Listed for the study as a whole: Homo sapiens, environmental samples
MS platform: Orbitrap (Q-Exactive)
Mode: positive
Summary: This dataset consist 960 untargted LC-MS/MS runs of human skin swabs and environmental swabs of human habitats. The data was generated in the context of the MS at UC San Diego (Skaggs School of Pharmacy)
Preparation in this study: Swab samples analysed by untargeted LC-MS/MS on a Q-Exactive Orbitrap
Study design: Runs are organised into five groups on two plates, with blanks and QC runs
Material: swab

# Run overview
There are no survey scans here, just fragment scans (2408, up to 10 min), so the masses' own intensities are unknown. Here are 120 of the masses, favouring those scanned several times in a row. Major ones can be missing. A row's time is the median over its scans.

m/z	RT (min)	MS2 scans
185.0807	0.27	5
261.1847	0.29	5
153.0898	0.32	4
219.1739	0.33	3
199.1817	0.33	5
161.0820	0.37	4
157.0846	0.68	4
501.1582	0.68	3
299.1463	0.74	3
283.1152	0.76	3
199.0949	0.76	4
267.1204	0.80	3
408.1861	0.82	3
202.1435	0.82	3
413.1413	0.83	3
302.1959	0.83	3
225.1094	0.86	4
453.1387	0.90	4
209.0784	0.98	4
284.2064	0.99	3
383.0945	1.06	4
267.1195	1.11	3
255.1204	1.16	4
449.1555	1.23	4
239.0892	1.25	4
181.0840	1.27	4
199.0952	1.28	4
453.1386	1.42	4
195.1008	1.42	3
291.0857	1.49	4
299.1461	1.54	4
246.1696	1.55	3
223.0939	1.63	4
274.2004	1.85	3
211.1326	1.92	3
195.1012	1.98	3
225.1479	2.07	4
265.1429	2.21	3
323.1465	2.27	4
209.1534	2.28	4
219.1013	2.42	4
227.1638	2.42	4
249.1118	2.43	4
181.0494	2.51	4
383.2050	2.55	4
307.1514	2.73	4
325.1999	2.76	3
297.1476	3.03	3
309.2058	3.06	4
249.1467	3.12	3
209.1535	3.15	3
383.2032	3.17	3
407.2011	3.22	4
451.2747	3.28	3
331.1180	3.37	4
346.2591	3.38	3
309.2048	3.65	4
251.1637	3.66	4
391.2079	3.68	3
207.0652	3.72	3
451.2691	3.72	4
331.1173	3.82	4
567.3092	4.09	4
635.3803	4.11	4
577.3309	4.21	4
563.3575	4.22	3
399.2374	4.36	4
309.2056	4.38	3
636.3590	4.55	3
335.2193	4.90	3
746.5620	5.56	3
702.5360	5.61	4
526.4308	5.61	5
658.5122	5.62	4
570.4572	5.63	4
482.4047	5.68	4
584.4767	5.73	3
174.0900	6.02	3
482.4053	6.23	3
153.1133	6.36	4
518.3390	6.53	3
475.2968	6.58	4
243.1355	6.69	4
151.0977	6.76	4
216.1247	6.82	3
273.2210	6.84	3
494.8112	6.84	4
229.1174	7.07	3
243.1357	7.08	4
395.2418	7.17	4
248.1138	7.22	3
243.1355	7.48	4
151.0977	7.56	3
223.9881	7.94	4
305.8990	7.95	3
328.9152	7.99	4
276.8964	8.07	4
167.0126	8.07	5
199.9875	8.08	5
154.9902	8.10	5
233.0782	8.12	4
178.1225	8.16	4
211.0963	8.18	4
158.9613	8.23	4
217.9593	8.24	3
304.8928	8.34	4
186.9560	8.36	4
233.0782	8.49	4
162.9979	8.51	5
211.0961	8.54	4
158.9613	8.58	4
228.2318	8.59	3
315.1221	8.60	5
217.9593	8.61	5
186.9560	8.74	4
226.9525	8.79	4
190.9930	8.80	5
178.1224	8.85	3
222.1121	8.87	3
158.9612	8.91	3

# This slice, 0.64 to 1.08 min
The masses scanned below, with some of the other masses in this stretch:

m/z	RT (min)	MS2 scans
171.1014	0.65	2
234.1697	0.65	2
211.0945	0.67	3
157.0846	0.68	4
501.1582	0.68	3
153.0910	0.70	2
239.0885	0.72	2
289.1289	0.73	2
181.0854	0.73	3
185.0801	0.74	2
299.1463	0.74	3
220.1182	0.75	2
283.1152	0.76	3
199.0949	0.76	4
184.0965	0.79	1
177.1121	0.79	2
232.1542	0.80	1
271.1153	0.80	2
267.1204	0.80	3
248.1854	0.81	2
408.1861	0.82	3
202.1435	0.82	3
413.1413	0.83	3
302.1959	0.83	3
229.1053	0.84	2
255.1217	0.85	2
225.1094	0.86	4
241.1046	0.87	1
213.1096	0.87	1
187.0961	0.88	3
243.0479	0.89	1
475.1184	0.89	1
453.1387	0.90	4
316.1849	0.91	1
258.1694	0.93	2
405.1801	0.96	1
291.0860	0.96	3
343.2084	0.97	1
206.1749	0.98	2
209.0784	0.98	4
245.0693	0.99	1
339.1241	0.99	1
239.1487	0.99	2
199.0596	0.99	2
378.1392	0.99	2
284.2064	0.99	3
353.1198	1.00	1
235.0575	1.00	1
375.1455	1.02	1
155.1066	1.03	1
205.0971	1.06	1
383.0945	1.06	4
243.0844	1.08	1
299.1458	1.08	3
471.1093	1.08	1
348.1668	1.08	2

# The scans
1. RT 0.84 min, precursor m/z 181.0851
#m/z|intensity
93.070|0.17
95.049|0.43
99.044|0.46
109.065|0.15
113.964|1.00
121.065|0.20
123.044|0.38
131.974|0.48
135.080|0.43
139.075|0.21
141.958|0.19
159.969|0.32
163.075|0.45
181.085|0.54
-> Tentative composition C10H13O3+. Estimated probability 0.67.
Annotated peaks: 93.070: C7H9+ (C3H4O3 lost) | 95.049: C6H7O+ (C4H6O2 lost) | 99.044: C5H7O2+ (C5H6O lost) | 109.065: C7H9O+ (C3H4O2 lost) | 121.065: C8H9O+ (C2H4O2 lost) | 123.044: C7H7O2+ (C3H6O lost) | 139.075: C8H11O2+ (C2H2O lost) | 163.075: C10H11O2+ (H2O lost) | 181.085: C10H13O3+ precursor

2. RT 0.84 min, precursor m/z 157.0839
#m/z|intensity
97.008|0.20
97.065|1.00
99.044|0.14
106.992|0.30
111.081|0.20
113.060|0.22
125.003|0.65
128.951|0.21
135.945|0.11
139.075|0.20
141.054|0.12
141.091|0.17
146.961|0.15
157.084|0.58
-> Tentative composition C6H14NaO3+. This spectrum alone may not be enough to confirm it.

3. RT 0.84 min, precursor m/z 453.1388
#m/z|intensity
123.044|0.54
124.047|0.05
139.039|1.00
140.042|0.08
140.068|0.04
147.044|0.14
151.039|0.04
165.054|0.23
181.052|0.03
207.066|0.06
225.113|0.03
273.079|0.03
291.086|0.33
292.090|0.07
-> Tentatively Catechin 7-O-glucopyranoside, OCC1OC(Oc2cc(O)c3c(c2)OC(c2ccc(O)c(O)c2)C(O)C3)C(O)C(O)C1O or a related isomer (C21H24O11, [M+H]+). Estimated probability 0.50. Class: Flavonoids.
Annotated peaks: 123.044: C7H7O2+ | 139.039: C7H7O3+ | 147.044: C9H7O2+ | 151.039: C8H7O3+ | 165.054: C9H9O3+ | 207.066: C11H11O4+ | 291.086: C15H15O6+ (C6H10O5 lost)

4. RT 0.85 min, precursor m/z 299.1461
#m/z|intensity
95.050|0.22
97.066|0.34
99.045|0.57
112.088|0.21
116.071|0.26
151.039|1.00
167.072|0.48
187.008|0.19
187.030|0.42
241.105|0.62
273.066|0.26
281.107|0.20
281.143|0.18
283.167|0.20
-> Unassigned.

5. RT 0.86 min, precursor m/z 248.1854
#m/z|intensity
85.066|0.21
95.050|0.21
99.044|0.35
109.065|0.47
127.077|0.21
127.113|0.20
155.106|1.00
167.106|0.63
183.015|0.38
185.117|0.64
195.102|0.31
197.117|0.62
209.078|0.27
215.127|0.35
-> Likely formula C12H22O4 ([M+NH4]+, ion C12H26NO4+).

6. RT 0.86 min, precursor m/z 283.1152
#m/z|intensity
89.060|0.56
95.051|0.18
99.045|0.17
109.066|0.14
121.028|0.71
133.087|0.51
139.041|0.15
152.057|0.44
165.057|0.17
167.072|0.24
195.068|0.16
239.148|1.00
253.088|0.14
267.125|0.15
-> Fragments with one fitting formula: 89.060 C4H9O2+. Often a marker: 89.060 (polyethylene glycol unit); isomers are possible.

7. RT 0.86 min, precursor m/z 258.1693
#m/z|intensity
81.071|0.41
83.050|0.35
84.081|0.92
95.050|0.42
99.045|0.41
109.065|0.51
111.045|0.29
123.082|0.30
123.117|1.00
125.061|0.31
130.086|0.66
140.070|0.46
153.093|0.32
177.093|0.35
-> Ranked ion formulas (unconfirmed): C13H24NO4+, score 0.73. Top candidate: [M+H]+ of C13H23NO4. Assuming C13H24NO4+: assigned product ions: 140.070 C7H10NO2+, 130.086 C6H12NO2+, 123.117 C9H15+, 109.065 C7H9O+, 84.081 C5H10N+.

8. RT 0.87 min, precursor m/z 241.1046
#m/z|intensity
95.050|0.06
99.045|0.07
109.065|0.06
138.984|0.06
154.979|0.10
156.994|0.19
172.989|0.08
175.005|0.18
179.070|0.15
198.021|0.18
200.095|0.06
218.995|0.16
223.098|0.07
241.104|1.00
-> Tentative composition C10H18NaO5+. Possibly formed in the source.

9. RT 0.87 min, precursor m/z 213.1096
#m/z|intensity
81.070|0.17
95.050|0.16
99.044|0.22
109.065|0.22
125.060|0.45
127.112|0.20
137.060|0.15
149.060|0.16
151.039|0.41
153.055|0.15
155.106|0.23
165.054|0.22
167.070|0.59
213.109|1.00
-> Tentative composition C9H18NaO4+. This spectrum alone may not be enough to confirm it.

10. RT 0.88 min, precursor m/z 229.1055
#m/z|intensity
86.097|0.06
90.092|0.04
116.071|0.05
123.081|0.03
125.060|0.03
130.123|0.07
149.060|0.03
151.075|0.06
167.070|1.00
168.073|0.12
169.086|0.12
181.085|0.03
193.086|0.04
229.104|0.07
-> Likely formula C11H16O5 ([M+H]+, ion C11H17O5+). Estimated probability 0.84.
Annotated peaks: 151.075: C9H11O2+ (C2H6O3 lost) | 167.070: C9H11O3+ (C2H6O2 lost) | 169.086: C9H13O3+ (C2H4O2 lost) | 193.086: C11H13O3+ (2 H2O lost) | 229.104: C11H17O5+ precursor

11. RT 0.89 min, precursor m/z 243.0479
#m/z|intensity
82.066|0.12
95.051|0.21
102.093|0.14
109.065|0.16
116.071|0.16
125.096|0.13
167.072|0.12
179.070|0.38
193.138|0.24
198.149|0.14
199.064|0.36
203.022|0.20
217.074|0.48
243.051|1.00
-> No confident match or formula.

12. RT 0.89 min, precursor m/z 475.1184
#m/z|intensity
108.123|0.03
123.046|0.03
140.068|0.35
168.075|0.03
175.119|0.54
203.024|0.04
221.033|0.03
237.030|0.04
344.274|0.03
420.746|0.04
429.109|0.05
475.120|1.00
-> Tentative composition C21H24NaO11+. This ion alone may not settle the call.

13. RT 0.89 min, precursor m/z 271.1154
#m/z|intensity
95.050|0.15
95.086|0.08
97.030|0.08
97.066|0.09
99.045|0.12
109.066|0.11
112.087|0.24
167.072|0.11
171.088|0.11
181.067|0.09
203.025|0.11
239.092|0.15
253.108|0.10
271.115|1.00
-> Fragments with one fitting formula: 171.088 C6H11N4O2+, 112.087 C5H10N3+.

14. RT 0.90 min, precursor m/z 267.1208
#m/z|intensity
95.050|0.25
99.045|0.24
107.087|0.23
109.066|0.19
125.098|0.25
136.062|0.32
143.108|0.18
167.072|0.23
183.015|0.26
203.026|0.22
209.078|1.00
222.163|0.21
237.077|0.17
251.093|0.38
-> Fragments with one fitting formula: 136.062 C5H6N5+. Often a marker: 136.062 (protonated adenine); isomers are possible.

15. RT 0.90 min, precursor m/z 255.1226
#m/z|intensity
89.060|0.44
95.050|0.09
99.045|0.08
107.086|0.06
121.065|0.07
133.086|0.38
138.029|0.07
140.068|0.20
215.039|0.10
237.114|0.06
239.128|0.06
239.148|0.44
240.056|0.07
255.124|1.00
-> Tentative composition C13H19O5+. This ion alone may not settle the call.

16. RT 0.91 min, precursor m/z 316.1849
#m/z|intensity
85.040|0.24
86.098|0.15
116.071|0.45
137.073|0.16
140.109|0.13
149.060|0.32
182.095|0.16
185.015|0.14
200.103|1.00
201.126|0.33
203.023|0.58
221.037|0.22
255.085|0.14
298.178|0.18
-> Fragments with one fitting formula: 116.071 C5H10NO2+, 85.040 C3H5N2O+.

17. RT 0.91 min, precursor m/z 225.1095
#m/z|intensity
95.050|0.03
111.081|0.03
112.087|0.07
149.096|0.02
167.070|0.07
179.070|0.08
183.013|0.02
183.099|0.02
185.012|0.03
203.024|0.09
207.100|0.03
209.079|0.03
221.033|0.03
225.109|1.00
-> Tentative composition C10H18NaO4+. A better scan would help confirm this.

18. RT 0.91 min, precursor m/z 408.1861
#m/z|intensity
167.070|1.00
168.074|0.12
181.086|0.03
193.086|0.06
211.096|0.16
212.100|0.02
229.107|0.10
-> Tentatively COc1cc(CC(O)CO)cc(OC)c1OC1OC(CO)C(O)C(O)C1O or a related isomer (C17H26O10, [M+NH4]+). Estimated probability 0.53.
Annotated peaks: 167.070: C9H11O3+ | 193.086: C11H13O3+ | 211.096: C11H15O4+ (C6H15NO6 lost) | 229.107: C11H17O5+ (C6H13NO5 lost)

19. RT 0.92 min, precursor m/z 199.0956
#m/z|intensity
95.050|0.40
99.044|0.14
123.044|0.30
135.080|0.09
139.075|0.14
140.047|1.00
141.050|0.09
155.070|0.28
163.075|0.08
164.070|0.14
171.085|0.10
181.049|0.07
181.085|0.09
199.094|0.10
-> Likely formula C10H14O4 ([M+H]+, ion C10H15O4+). A better scan would help confirm this. Estimated probability 0.73.
Annotated peaks: 95.050: C6H7O+ (C4H8O3 lost) | 99.044: C5H7O2+ (C5H8O2 lost) | 123.044: C7H7O2+ (C3H8O2 lost) | 139.075: C8H11O2+ (C2H4O2 lost) | 140.047: C7H8O3+• | 155.070: C8H11O3+ (C2H4O lost) | 163.075: C10H11O2+ (2 H2O lost) | 181.085: C10H13O3+ (H2O lost) | 199.094: C10H15O4+ precursor

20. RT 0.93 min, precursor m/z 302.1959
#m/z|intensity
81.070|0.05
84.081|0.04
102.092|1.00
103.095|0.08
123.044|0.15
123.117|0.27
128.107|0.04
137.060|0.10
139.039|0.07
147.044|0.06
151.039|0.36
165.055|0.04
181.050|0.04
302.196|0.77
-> Likely CC1(C)CC(OC(=O)CCC(=O)O)CC(C)(C)N1CCO (C15H27NO5, [M+H]+). Estimated probability 0.71.
Ranked candidates for C15H27NO5 [M+H]+: CC1(C)CC(OC(=O)CCC(=O)O)CC(C)(C)N1CCO (71%) | something else (29%)
Annotated peaks: 81.070: C6H9+ | 102.092: C5H12NO+ | 123.044: C7H7O2+ | 123.117: C9H15+ (C6H13NO5 lost) | 137.060: C8H9O2+ | 139.039: C7H7O3+ | 147.044: C9H7O2+ | 151.039: C8H7O3+ | 165.055: C9H9O3+ | 302.196: C15H28NO5+ precursor

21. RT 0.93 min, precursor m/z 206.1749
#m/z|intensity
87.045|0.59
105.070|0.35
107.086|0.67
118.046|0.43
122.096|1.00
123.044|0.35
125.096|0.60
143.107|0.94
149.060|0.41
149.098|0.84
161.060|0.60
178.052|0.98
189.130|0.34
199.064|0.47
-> Tentative composition C10H24NO3+. Much of the strong signal is not assigned to this ion.

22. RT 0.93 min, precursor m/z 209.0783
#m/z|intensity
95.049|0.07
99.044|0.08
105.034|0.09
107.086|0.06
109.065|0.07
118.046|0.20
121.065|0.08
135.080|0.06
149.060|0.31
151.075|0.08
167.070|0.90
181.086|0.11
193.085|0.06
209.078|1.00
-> Tentative composition C9H14NaO4+. A better scan would help confirm this. Estimated probability 0.72.
Annotated peaks: 95.049: C6H7O+ (C3H7NaO3 lost) | 99.044: C5H7O2+ (C4H7NaO2 lost) | 105.034: C7H5O+ | 107.086: C8H11+ (CH3NaO4 lost) | 109.065: C7H9O+ (C2H5NaO3 lost) | 121.065: C8H9O+ | 149.060: C9H9O2+ | 151.075: C9H11O2+ | 167.070: C9H11O3+ | 209.078: C9H14NaO4+ precursor

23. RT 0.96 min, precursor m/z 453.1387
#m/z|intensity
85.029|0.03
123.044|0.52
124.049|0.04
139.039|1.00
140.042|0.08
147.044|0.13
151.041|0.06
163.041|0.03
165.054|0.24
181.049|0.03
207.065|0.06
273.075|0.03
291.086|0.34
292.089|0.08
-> Tentatively Catechin 7-O-glucopyranoside, OCC1OC(Oc2cc(O)c3c(c2)OC(c2ccc(O)c(O)c2)C(O)C3)C(O)C(O)C1O or a related isomer (C21H24O11, [M+H]+). Estimated probability 0.50. Class: Flavonoids.
Annotated peaks: 123.044: C7H7O2+ | 139.039: C7H7O3+ | 147.044: C9H7O2+ | 165.054: C9H9O3+ | 207.065: C11H11O4+ | 291.086: C15H15O6+ (C6H10O5 lost)

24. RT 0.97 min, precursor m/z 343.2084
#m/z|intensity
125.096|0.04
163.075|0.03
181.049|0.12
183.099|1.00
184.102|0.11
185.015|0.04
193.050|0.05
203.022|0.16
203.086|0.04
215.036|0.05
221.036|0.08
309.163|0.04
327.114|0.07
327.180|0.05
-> Tentative composition C16H32NaO6+. Estimated probability 0.85.
Annotated peaks: 183.099: C8H16NaO3+ (C8H16O3 lost)

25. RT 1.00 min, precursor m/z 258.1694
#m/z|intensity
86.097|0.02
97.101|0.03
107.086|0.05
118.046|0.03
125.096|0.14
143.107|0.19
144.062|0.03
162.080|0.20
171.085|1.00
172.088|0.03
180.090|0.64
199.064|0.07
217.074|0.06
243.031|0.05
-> Tentative composition C13H24NO4+. A better scan would help confirm this. Much of the strong signal is not assigned to this ion.

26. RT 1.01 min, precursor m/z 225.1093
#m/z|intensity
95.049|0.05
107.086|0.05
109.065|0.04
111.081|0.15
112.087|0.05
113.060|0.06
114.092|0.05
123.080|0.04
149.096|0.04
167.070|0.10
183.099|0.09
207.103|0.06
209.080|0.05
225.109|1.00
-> Tentative composition C10H18NaO4+. A better scan would help confirm this. Estimated probability 0.83.
Annotated peaks: 95.049: C6H7O+ | 107.086: C8H11+ | 109.065: C7H9O+ | 111.081: C7H11O+ (C3H7NaO3 lost) | 113.060: C6H9O2+ (C4H9NaO2 lost) | 183.099: C8H16NaO3+ (C2H2O lost) | 225.109: C10H18NaO4+ precursor

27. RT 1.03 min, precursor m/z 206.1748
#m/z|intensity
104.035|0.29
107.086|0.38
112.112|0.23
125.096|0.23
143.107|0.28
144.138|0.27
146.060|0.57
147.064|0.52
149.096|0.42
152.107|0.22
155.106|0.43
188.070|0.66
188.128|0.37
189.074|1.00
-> Tentative composition C10H24NO3+. Much of the strong signal is not assigned to this ion.

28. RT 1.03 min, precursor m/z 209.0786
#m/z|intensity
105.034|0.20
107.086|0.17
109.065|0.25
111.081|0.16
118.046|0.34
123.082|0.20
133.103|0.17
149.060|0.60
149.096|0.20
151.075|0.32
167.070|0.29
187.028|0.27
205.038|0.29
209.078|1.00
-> Tentative composition C9H14NaO4+. A better scan would help confirm this.

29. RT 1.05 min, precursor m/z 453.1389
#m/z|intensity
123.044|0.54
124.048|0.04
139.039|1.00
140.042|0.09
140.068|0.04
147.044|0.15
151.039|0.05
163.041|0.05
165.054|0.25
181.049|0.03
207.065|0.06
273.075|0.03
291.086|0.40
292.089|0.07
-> Tentatively Catechin 7-O-glucopyranoside, OCC1OC(Oc2cc(O)c3c(c2)OC(c2ccc(O)c(O)c2)C(O)C3)C(O)C(O)C1O or a related isomer (C21H24O11, [M+H]+). Estimated probability 0.50. Class: Flavonoids.
Annotated peaks: 123.044: C7H7O2+ | 139.039: C7H7O3+ | 147.044: C9H7O2+ | 151.039: C8H7O3+ | 165.054: C9H9O3+ | 207.065: C11H11O4+ | 291.086: C15H15O6+ (C6H10O5 lost)

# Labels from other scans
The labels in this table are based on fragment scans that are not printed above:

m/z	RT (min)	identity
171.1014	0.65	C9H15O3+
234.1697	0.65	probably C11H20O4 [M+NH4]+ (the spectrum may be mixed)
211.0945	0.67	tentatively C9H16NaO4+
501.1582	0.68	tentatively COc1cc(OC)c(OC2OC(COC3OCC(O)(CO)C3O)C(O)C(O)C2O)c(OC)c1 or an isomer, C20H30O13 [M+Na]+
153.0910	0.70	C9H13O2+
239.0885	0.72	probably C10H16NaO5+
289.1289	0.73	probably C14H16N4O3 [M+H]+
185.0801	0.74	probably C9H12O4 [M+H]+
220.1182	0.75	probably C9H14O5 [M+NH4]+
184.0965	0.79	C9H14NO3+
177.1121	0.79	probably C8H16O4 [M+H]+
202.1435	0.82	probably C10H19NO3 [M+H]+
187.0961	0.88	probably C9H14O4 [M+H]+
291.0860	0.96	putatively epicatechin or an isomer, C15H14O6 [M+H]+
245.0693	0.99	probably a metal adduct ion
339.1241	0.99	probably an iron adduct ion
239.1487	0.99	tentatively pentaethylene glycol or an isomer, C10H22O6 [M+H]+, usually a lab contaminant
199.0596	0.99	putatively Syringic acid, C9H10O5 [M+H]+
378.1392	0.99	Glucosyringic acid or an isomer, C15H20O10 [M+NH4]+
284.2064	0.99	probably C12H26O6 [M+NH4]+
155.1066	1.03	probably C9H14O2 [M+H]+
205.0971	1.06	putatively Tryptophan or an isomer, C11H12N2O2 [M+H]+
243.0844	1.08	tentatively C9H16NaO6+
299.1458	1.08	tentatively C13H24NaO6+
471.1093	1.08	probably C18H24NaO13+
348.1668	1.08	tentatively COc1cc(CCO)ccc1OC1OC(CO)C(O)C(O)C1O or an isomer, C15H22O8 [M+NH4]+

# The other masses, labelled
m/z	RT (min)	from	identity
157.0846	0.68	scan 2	tentatively C6H14NaO3+
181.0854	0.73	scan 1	tentatively C10H13O3+
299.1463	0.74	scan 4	not assigned
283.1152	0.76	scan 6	not assigned
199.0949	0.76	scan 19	probably C10H14O4 [M+H]+
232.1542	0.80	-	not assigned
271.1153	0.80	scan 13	not assigned
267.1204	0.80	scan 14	not assigned
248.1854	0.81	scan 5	probably C12H22O4 [M+NH4]+
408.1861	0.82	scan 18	tentatively COc1cc(CC(O)CO)cc(OC)c1OC1OC(CO)C(O)C(O)C1O or an isomer, C17H26O10 [M+NH4]+
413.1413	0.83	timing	probably [M+Na]+ of the molecule that gives 408.1861 (tentatively COc1cc(CC(O)CO)cc(OC)c1OC1OC(CO)C(O)C(O)C1O or an isomer)
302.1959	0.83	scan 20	likely CC1(C)CC(OC(=O)CCC(=O)O)CC(C)(C)N1CCO, C15H27NO5 [M+H]+, usually a lab contaminant
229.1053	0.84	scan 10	probably C11H16O5 [M+H]+
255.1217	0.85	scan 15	tentatively C13H19O5+
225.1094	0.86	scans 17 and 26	tentatively C10H18NaO4+
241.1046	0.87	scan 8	tentatively C10H18NaO5+
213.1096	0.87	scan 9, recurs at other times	tentatively C9H18NaO4+ (perhaps background, or a peak's tail)
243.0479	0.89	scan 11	not assigned
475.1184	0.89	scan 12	tentatively C21H24NaO11+
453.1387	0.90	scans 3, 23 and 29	tentatively Catechin 7-O-glucopyranoside or an isomer, C21H24O11 [M+H]+
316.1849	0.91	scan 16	not assigned
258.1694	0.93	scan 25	tentatively C13H24NO4+ (the spectrum may be mixed)
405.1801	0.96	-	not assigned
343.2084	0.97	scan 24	tentatively C16H32NaO6+
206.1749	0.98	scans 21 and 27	tentatively C10H24NO3+ (the spectrum may be mixed)
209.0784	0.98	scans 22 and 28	tentatively C9H14NaO4+
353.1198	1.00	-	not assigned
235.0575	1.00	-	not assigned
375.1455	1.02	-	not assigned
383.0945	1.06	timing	probably [M+Na]+ of the molecule that gives 378.1392 (Glucosyringic acid or an isomer)

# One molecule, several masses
- At 0.82 min, 2 masses probably come from one molecule, tentatively COc1cc(CC(O)CO)cc(OC)c1OC1OC(CO)C(O)C(O)C1O or an isomer (C17H26O10): 408.1861 [M+NH4]+ and 413.1413 [M+Na]+.
- At 0.99 min, 2 masses probably come from one molecule, Glucosyringic acid or an isomer (C15H20O10): 378.1392 [M+NH4]+ and 383.0945 [M+Na]+.